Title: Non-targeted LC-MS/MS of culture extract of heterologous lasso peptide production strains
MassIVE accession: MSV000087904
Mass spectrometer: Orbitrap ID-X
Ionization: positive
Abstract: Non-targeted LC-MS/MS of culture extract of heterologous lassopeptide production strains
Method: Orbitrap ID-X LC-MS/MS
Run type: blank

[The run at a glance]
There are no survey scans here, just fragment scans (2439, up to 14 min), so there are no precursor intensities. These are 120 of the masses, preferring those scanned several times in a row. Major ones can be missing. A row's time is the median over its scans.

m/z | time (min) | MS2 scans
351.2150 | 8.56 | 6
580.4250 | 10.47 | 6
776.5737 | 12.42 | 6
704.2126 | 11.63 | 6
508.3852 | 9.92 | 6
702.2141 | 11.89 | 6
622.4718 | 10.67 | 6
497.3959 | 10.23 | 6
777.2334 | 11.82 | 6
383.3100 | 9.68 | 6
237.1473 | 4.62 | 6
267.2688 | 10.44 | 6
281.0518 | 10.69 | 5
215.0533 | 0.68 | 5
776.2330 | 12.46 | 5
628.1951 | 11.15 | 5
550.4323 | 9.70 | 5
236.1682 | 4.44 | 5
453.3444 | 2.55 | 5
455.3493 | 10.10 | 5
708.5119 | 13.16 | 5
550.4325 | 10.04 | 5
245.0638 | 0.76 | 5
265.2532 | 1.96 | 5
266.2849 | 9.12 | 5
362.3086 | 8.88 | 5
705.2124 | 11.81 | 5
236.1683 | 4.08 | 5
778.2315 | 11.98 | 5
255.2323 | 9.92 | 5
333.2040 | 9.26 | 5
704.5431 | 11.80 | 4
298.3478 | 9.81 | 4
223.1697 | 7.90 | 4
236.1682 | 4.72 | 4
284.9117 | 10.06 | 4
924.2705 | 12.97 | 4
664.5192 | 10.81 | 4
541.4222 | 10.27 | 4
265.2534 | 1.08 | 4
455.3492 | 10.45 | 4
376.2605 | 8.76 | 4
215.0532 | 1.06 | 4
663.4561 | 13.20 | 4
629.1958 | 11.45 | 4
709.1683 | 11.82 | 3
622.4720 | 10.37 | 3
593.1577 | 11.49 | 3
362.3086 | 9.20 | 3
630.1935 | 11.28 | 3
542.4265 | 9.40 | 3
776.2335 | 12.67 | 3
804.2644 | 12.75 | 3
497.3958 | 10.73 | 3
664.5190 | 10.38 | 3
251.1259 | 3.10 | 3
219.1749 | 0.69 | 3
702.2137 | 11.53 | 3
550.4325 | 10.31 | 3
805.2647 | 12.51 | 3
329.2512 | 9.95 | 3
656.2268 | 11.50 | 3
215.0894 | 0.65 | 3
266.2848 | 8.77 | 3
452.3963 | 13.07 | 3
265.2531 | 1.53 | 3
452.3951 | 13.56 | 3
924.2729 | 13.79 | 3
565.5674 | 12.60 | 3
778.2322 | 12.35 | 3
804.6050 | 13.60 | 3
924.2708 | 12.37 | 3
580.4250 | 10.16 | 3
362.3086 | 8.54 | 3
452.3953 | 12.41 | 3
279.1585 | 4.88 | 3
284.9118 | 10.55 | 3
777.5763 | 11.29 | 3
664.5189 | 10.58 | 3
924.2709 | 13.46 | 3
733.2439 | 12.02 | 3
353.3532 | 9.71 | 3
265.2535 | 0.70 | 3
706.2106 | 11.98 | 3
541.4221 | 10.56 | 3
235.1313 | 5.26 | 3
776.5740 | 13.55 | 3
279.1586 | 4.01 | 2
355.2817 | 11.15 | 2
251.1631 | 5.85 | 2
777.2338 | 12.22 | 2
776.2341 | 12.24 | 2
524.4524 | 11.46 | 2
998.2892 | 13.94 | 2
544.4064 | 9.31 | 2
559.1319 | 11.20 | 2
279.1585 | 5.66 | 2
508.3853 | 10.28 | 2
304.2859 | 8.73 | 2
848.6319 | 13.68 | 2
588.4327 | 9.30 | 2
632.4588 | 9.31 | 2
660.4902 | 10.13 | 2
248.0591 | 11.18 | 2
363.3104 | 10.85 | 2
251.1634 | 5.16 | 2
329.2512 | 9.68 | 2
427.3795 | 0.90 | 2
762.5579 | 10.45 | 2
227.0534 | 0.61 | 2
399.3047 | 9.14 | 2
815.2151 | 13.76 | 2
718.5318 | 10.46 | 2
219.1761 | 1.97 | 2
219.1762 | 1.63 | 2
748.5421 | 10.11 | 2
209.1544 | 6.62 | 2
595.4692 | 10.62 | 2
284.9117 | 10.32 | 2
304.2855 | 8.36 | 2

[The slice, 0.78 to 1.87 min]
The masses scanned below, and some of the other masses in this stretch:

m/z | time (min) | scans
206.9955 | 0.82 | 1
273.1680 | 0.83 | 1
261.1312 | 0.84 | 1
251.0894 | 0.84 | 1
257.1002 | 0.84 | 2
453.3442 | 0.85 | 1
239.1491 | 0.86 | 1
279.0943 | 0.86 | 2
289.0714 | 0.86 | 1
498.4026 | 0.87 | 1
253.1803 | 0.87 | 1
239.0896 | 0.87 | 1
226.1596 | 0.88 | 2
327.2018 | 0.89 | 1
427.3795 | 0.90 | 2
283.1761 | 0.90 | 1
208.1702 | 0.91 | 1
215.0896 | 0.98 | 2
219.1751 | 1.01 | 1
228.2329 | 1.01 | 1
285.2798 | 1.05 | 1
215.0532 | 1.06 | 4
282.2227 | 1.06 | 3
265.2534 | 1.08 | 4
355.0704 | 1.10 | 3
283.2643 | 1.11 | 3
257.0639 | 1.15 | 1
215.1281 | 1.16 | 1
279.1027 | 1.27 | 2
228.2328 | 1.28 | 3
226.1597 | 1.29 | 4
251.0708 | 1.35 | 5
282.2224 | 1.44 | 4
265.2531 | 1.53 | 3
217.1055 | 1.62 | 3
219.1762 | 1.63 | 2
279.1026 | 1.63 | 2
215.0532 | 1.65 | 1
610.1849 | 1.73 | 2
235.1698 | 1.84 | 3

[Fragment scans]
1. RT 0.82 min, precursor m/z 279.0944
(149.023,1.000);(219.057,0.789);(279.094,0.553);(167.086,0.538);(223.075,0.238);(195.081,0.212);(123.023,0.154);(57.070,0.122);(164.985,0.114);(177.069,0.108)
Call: Best ion formula, uncertain: C18H16OP+. A better scan would help confirm this. Much of the strong signal is not assigned to this ion.

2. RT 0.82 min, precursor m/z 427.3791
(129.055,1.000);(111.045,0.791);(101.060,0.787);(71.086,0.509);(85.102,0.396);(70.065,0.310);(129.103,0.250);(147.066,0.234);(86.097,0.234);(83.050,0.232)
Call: Fragments with one fitting formula: 129.103 C6H13N2O+, 129.055 C6H9O3+, 111.045 C6H7O2+, 101.060 C5H9O2+, 86.097 C5H12N+, 85.102 C6H13+, 83.050 C5H7O+, 71.086 C5H11+, 70.065 C4H8N+. Formula: undetermined. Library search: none.

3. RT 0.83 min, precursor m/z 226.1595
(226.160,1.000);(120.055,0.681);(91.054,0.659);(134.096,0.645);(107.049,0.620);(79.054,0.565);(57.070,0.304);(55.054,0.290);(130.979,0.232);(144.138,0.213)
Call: The ion is C16H20N+. Confidence 1.00. Likely class: Benzene and substituted derivatives.
Fragment ions:
55.054 = C4H7+
57.070 = C4H9+
79.054 = C6H7+
91.054 = C7H7+
134.096 = C9H12N+
226.160 = C16H20N+ (precursor)

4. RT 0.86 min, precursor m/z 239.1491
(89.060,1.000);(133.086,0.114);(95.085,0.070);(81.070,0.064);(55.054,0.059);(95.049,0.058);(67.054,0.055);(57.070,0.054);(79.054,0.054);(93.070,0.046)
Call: Likely pentaethylene glycol, OCCOCCOCCOCCOCCO (C10H22O6, [M+H]+). Confidence 0.79.
Fragment ions:
55.054 = C4H7+
57.070 = C4H9+
67.054 = C5H7+
79.054 = C6H7+
81.070 = C6H9+
89.060 = C4H9O2+ from *CCOCCO
93.070 = C7H9+
95.049 = C6H7O+
95.085 = C7H11+
Structure candidates for C10H22O6 [M+H]+, most likely first:
0.79 pentaethylene glycol, OCCOCCOCCOCCOCCO
0.21 other

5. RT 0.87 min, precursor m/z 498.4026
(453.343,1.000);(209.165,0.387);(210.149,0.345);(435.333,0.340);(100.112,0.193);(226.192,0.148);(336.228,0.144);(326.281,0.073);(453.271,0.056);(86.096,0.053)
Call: Best ion formula, uncertain: C25H56NO8+. The call may need more than this one scan. Confidence 0.59.
Fragment ions:
210.149 = C12H20NO2+
435.333 = C23H47O7+
453.343 = C23H49O8+

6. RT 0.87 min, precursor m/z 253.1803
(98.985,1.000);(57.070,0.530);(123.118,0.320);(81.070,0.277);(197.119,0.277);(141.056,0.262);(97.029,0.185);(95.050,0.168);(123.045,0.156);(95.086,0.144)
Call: Best ion formula, uncertain: C15H25O3+. Confidence 0.87.
Fragment ions:
57.070 = C4H9+
81.070 = C6H9+
95.050 = C6H7O+
95.086 = C7H11+
97.029 = C5H5O2+
123.118 = C9H15+

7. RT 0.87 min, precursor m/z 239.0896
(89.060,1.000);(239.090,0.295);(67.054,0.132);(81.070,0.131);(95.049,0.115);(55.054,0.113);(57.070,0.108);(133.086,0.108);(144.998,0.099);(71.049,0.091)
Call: [M+Na]+ of C10H16O5; best candidate, uncertain: Lactone G (AA-DEG), O=C1CCCCC(=O)OCCOCCO1. Another ion of the same compound would help confirm this. Confidence 0.58.
Fragment ions:
55.054 = C4H7+
57.070 = C4H9+
67.054 = C5H7+
71.049 = C4H7O+
81.070 = C6H9+
89.060 = C4H9O2+
95.049 = C6H7O+
239.090 = C10H16NaO5+ (precursor)

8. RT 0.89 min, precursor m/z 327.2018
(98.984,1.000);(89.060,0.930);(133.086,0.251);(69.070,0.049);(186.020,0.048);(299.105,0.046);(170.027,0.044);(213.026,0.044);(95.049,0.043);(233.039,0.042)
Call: The ion is C14H31O8+. Confidence 1.00.
Fragment ions:
69.070 = C5H9+
89.060 = C4H9O2+
95.049 = C6H7O+

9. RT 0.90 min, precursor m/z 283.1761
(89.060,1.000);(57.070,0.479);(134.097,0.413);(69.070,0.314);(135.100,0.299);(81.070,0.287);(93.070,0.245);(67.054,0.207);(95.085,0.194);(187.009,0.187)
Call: Fragments with one fitting formula: 134.097 C9H12N+, 95.085 C7H11+, 93.070 C7H9+, 89.060 C4H9O2+, 81.070 C6H9+, 69.070 C5H9+, 67.054 C5H7+, 57.070 C4H9+. Formula: undetermined. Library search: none.

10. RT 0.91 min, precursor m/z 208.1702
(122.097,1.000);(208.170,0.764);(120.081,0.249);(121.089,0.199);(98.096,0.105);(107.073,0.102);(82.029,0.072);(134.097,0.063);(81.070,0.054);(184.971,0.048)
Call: C13H22NO+; most likely C13H21NO as [M+H]+. No structure assigned. Confidence 0.70.
Fragment ions:
81.070 = C6H9+
82.029 = C4H4NO+
98.096 = C6H12N+
107.073 = C7H9N+•
120.081 = C8H10N+
121.089 = C8H11N+•
122.097 = C8H12N+
134.097 = C9H12N+
208.170 = C13H22NO+ (precursor)

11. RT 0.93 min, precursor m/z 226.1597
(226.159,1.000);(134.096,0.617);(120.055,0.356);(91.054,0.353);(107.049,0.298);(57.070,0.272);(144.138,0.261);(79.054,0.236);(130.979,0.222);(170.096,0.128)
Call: The ion is C16H20N+. Confidence 1.00.
Fragment ions:
57.070 = C4H9+
79.054 = C6H7+
91.054 = C7H7+
134.096 = C9H12N+
170.096 = C12H12N+
226.159 = C16H20N+ (precursor)

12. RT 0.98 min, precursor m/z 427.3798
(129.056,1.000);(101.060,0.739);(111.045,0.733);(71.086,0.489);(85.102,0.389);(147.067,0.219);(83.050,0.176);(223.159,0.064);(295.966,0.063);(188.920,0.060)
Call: C26H51O4+; most likely C26H50O4 as [M+H]+. No structure assigned. Confidence 0.98.
Fragment ions:
71.086 = C5H11+
83.050 = C5H7O+
85.102 = C6H13+
101.060 = C5H9O2+
111.045 = C6H7O2+
129.056 = C6H9O3+
Structure candidates for C26H50O4 [M+H]+, most likely first:
0.18 bis(8-methylnonyl) hexanedioate, CC(C)CCCCCCCOC(=O)CCCCC(=O)OCCCCCCCC(C)C
0.82 other

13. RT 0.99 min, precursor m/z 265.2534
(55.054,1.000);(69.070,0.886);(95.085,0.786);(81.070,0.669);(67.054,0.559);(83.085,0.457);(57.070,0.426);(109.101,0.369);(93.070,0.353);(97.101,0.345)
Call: FA 18:1, C18H34O2, [M+H-H2O]+ (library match). The chain is known only by its carbons and double bonds.
Fragment ions:
55.054 = C4H7+
57.070 = C4H9+
67.054 = C5H7+
69.070 = C5H9+
81.070 = C6H9+
83.085 = C6H11+
93.070 = C7H9+
95.085 = C7H11+
97.101 = C7H13+
109.101 = C8H13+

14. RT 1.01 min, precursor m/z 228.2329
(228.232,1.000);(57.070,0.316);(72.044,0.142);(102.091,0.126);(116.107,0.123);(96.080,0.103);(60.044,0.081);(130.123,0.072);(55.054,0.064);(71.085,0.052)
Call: C14H30NO+; most likely C14H29NO as [M+H]+. No structure assigned. Confidence 0.95. Likely class: Fatty Acyls.
Fragment ions:
55.054 = C4H7+
57.070 = C4H9+
60.044 = C2H6NO+
71.085 = C5H11+
72.044 = C3H6NO+
96.080 = C6H10N+
102.091 = C5H12NO+
116.107 = C6H14NO+
130.123 = C7H16NO+
228.232 = C14H30NO+ (precursor)
Structure candidates for C14H29NO [M+H]+, most likely first:
0.43 NN-Dimethyllauramide, CCCCCCCCCCCC(=O)N(C)C
0.13 Tetradecanamide, CCCCCCCCCCCCCC(N)=O
0.44 other

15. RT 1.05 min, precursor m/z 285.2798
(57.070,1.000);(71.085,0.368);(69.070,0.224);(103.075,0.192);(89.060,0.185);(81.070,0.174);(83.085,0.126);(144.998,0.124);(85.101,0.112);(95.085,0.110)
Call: [M+H]+ of C18H36O2; probably stearic acid, CCCCCCCCCCCCCCCCCC(=O)O or a near isomer. Confidence 0.82.
Fragment ions:
57.070 = C4H9+
69.070 = C5H9+
71.085 = C5H11+
81.070 = C6H9+
83.085 = C6H11+
85.101 = C6H13+
95.085 = C7H11+
103.075 = C5H11O2+
Structure candidates for C18H36O2 [M+H]+, most likely first:
0.26 stearic acid, CCCCCCCCCCCCCCCCCC(=O)O
0.06 ethyl hexadecanoate, CCCCCCCCCCCCCCCC(=O)OCC
0.68 other

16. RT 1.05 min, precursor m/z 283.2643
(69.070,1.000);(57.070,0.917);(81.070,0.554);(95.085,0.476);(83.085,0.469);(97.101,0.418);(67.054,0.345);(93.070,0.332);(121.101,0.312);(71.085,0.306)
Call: The ion is C18H35O2+. Confidence 1.00.
Fragment ions:
57.070 = C4H9+
67.054 = C5H7+
69.070 = C5H9+
71.085 = C5H11+
81.070 = C6H9+
83.085 = C6H11+
93.070 = C7H9+
95.085 = C7H11+
97.101 = C7H13+
121.101 = C9H13+

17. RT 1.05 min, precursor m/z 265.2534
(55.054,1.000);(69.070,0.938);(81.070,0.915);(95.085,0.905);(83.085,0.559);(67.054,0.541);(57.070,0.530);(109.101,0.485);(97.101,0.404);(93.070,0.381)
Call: [M+H-H2O]+ of FA 18:1, C18H34O2; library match, given at the level the spectrum supports.
Fragment ions:
55.054 = C4H7+
57.070 = C4H9+
67.054 = C5H7+
69.070 = C5H9+
81.070 = C6H9+
83.085 = C6H11+
93.070 = C7H9+
95.085 = C7H11+
97.101 = C7H13+
109.101 = C8H13+

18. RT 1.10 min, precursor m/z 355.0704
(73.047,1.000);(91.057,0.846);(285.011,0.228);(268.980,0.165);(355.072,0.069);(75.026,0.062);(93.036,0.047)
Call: Likely siloxane background ion. Confidence 0.95.

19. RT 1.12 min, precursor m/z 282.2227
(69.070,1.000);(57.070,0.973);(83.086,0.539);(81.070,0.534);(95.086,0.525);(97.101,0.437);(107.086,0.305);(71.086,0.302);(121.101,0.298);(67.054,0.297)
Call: Best ion formula, uncertain: C20H28N+. Confidence 0.81.
Fragment ions:
57.070 = C4H9+
67.054 = C5H7+
69.070 = C5H9+
71.086 = C5H11+
81.070 = C6H9+
83.086 = C6H11+
95.086 = C7H11+
97.101 = C7H13+
107.086 = C8H11+
121.101 = C9H13+

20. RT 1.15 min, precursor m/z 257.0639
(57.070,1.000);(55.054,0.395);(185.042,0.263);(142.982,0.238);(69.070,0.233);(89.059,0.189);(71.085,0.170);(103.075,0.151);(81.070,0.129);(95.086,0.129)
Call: Fragments with one fitting formula: 95.086 C7H11+, 89.059 C4H9O2+, 81.070 C6H9+, 71.085 C5H11+, 69.070 C5H9+, 57.070 C4H9+, 55.054 C4H7+. Ranked ion formulas (unconfirmed): C15H13O2S+, score 0.32; C9H14NaO7+, score 0.11. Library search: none.

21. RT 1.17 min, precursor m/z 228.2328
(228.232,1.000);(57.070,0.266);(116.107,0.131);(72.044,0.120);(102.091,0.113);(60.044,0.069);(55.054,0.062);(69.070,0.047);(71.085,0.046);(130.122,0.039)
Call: C14H30NO+; most likely C14H29NO as [M+H]+. No structure assigned. Confidence 0.99.
Fragment ions:
55.054 = C4H7+
57.070 = C4H9+
60.044 = C2H6NO+
69.070 = C5H9+
71.085 = C5H11+
72.044 = C3H6NO+
102.091 = C5H12NO+
116.107 = C6H14NO+
130.122 = C7H16NO+
228.232 = C14H30NO+ (precursor)
Structure candidates for C14H29NO [M+H]+, most likely first:
0.43 NN-Dimethyllauramide, CCCCCCCCCCCC(=O)N(C)C
0.13 Tetradecanamide, CCCCCCCCCCCCCC(N)=O
0.44 other

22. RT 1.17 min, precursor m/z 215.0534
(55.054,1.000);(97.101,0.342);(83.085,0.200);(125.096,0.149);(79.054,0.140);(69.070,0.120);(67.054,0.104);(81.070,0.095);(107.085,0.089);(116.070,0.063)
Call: Fragments with one fitting formula: 81.070 C6H9+, 79.054 C6H7+, 69.070 C5H9+, 67.054 C5H7+, 55.054 C4H7+. Formula: undetermined. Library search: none.

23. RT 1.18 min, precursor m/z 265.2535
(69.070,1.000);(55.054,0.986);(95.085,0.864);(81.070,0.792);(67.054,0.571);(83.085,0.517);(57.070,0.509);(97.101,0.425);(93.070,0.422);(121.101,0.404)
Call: FA 18:1, C18H34O2, [M+H-H2O]+ (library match).
Fragment ions:
55.054 = C4H7+
57.070 = C4H9+
67.054 = C5H7+
69.070 = C5H9+
81.070 = C6H9+
83.085 = C6H11+
93.070 = C7H9+
95.085 = C7H11+
97.101 = C7H13+
121.101 = C9H13+

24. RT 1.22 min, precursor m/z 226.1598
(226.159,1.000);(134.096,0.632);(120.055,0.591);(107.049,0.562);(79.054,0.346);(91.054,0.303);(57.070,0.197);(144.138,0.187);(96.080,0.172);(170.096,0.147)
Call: The ion is C16H20N+. Confidence 1.00.
Fragment ions:
57.070 = C4H9+
79.054 = C6H7+
91.054 = C7H7+
96.080 = C6H10N+
134.096 = C9H12N+
170.096 = C12H12N+
226.159 = C16H20N+ (precursor)

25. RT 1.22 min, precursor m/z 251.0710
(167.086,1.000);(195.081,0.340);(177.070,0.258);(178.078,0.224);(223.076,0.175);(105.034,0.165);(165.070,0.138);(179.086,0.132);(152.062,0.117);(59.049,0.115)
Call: The ion is C16H11O3+. Confidence 1.00.
Fragment ions:
105.034 = C7H5O+
152.062 = C12H8+•
165.070 = C13H9+
167.086 = C13H11+
177.070 = C14H9+
178.078 = C14H10+•
179.086 = C14H11+
195.081 = C14H11O+
223.076 = C15H11O2+

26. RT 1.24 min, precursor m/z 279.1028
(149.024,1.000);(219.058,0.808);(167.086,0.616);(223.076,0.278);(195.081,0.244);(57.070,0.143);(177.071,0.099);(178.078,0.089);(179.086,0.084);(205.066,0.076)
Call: Fragments with one fitting formula: 57.070 C4H9+. Formula: undetermined. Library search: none.

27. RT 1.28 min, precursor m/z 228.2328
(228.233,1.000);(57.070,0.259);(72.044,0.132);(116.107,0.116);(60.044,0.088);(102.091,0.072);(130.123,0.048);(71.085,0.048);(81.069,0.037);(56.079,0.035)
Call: C14H30NO+; most likely C14H29NO as [M+H]+. No structure assigned. Confidence 0.99. Likely class: Fatty Acyls.
Fragment ions:
57.070 = C4H9+
60.044 = C2H6NO+
71.085 = C5H11+
72.044 = C3H6NO+
81.069 = C6H9+
102.091 = C5H12NO+
116.107 = C6H14NO+
130.123 = C7H16NO+
228.233 = C14H30NO+ (precursor)
Structure candidates for C14H29NO [M+H]+, most likely first:
0.43 NN-Dimethyllauramide, CCCCCCCCCCCC(=O)N(C)C
0.13 Tetradecanamide, CCCCCCCCCCCCCC(N)=O
0.44 other

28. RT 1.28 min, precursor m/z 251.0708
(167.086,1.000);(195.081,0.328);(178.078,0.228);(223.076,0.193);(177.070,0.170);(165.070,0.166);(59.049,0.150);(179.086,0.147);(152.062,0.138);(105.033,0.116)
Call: The ion is C16H11O3+. Confidence 1.00.
Fragment ions:
105.033 = C7H5O+
152.062 = C12H8+•
165.070 = C13H9+
167.086 = C13H11+
177.070 = C14H9+
178.078 = C14H10+•
179.086 = C14H11+
195.081 = C14H11O+
223.076 = C15H11O2+

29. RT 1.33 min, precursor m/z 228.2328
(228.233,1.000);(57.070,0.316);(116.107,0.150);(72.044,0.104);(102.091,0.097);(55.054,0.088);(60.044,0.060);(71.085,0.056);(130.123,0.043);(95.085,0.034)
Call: C14H30NO+; most likely C14H29NO as [M+H]+. No structure assigned. Confidence 0.99. Likely class: Fatty Acyls.
Fragment ions:
55.054 = C4H7+
57.070 = C4H9+
60.044 = C2H6NO+
71.085 = C5H11+
72.044 = C3H6NO+
95.085 = C7H11+
102.091 = C5H12NO+
116.107 = C6H14NO+
130.123 = C7H16NO+
228.233 = C14H30NO+ (precursor)
Structure candidates for C14H29NO [M+H]+, most likely first:
0.43 NN-Dimethyllauramide, CCCCCCCCCCCC(=O)N(C)C
0.13 Tetradecanamide, CCCCCCCCCCCCCC(N)=O
0.44 other

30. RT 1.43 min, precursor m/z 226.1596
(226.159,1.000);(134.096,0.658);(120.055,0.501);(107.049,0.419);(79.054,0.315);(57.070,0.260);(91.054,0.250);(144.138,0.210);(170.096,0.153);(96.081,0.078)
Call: The ion is C16H20N+. Confidence 1.00.
Fragment ions:
57.070 = C4H9+
79.054 = C6H7+
91.054 = C7H7+
96.081 = C6H10N+
134.096 = C9H12N+
170.096 = C12H12N+
226.159 = C16H20N+ (precursor)

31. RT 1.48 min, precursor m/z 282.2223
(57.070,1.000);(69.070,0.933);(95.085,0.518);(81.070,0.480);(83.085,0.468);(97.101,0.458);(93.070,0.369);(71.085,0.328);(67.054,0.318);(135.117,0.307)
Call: Best ion formula, uncertain: C20H28N+. A better scan would help confirm this. Confidence 0.79.
Fragment ions:
57.070 = C4H9+
67.054 = C5H7+
69.070 = C5H9+
71.085 = C5H11+
81.070 = C6H9+
83.085 = C6H11+
93.070 = C7H9+
95.085 = C7H11+
97.101 = C7H13+
135.117 = C10H15+

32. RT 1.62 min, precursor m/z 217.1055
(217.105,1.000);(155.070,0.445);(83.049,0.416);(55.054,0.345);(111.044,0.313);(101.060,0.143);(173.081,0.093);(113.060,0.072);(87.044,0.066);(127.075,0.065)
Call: Best ion formula, uncertain: C9H14N4NaO+. The call may need more than this one scan.

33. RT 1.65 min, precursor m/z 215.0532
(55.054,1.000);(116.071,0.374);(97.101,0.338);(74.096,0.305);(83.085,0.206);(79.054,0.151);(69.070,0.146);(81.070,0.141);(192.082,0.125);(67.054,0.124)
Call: Fragments with one fitting formula: 81.070 C6H9+, 79.054 C6H7+, 69.070 C5H9+, 67.054 C5H7+, 55.054 C4H7+. Formula: undetermined. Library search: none.

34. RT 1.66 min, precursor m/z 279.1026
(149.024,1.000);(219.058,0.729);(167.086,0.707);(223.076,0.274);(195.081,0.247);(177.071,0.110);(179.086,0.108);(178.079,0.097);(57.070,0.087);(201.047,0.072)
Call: Fragments with one fitting formula: 57.070 C4H9+. Formula: undetermined. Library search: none.

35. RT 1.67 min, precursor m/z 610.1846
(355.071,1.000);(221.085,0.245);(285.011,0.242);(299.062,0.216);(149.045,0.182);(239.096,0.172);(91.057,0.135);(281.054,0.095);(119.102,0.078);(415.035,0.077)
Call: Likely siloxane background ion. Confidence 0.95.

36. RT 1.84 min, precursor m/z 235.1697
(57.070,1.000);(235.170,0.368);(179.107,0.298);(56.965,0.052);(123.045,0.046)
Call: [M+H]+ of C15H22O2; a weak lead is 3,5-Ditert-butyl-4-hydroxybenzaldehyde, CC(C)(C)c1cc(C=O)cc(C(C)(C)C)c1O or something close to it. Confidence 0.56.
Fragment ions:
57.070 = C4H9+
123.045 = C7H7O2+
179.107 = C11H15O2+
235.170 = C15H23O2+ (precursor)
Structure candidates for C15H22O2 [M+H]+, most likely first:
0.43 3,5-Ditert-butyl-4-hydroxybenzaldehyde, CC(C)(C)c1cc(C=O)cc(C(C)(C)C)c1O
0.06 3,5-Di-tert-butylsalicylaldehyde, CC(C)(C)c1cc(C=O)c(O)c(C(C)(C)C)c1
0.51 other

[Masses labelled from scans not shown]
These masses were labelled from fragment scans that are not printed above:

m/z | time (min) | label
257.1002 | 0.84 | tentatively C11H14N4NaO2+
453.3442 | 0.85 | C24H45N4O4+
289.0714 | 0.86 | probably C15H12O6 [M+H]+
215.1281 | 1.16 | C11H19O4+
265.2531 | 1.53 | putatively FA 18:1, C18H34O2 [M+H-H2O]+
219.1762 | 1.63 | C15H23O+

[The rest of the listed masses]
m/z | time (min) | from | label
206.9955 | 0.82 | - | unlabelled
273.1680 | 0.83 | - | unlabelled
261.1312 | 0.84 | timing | probably [M+Na]+ of the molecule that gives 239.1491 (likely pentaethylene glycol), usually a lab contaminant
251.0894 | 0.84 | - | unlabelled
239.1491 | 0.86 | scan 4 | likely pentaethylene glycol, C10H22O6 [M+H]+, usually a lab contaminant
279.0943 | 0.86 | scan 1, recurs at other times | tentatively C18H16OP+ (the spectrum may be mixed) (perhaps background, or a peak's tail)
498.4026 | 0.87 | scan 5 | tentatively C25H56NO8+
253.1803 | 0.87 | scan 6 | tentatively C15H25O3+
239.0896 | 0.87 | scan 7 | tentatively Lactone G (AA-DEG), C10H16O5 [M+Na]+, usually a lab contaminant
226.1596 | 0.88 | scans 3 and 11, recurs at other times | C16H20N+ (perhaps background, or a peak's tail)
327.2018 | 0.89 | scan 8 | C14H31O8+
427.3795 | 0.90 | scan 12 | probably C26H50O4 [M+H]+
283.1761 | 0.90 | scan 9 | unlabelled
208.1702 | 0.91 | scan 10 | probably C13H21NO [M+H]+
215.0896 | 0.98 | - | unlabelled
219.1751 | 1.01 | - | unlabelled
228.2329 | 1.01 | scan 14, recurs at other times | probably C14H29NO [M+H]+ (perhaps background, or a peak's tail)
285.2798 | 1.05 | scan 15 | likely stearic acid or an isomer, C18H36O2 [M+H]+
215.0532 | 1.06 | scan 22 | unlabelled
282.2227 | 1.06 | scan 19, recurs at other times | tentatively C20H28N+ (perhaps background, or a peak's tail)
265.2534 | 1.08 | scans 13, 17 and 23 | putatively FA 18:1, C18H34O2 [M+H-H2O]+
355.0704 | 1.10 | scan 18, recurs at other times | probably a siloxane background ion (perhaps background, or a peak's tail)
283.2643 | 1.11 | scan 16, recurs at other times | C18H35O2+ (perhaps background, or a peak's tail)
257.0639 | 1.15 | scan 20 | unlabelled
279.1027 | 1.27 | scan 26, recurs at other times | unlabelled (perhaps background, or a peak's tail)
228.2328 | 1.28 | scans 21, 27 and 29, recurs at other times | probably C14H29NO [M+H]+ (perhaps background, or a peak's tail)
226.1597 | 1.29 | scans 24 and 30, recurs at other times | C16H20N+ (perhaps background, or a peak's tail)
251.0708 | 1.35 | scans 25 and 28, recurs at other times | C16H11O3+ (perhaps background, or a peak's tail)
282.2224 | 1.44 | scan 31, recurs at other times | tentatively C20H28N+ (perhaps background, or a peak's tail)
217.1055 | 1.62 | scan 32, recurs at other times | tentatively C9H14N4NaO+ (perhaps background, or a peak's tail)
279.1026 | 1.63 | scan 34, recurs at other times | unlabelled (perhaps background, or a peak's tail)
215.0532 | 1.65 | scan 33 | unlabelled
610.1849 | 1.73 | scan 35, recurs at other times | probably a siloxane background ion (perhaps background, or a peak's tail)
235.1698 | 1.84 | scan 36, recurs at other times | tentatively 3,5-Ditert-butyl-4-hydroxybenzaldehyde or an isomer, C15H22O2 [M+H]+, usually a lab contaminant (perhaps background, or a peak's tail)

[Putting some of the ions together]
- At 0.86 min, 2 masses probably come from one molecule, likely pentaethylene glycol (C10H22O6), usually a lab contaminant: 239.1491 [M+H]+ and 261.1312 [M+Na]+.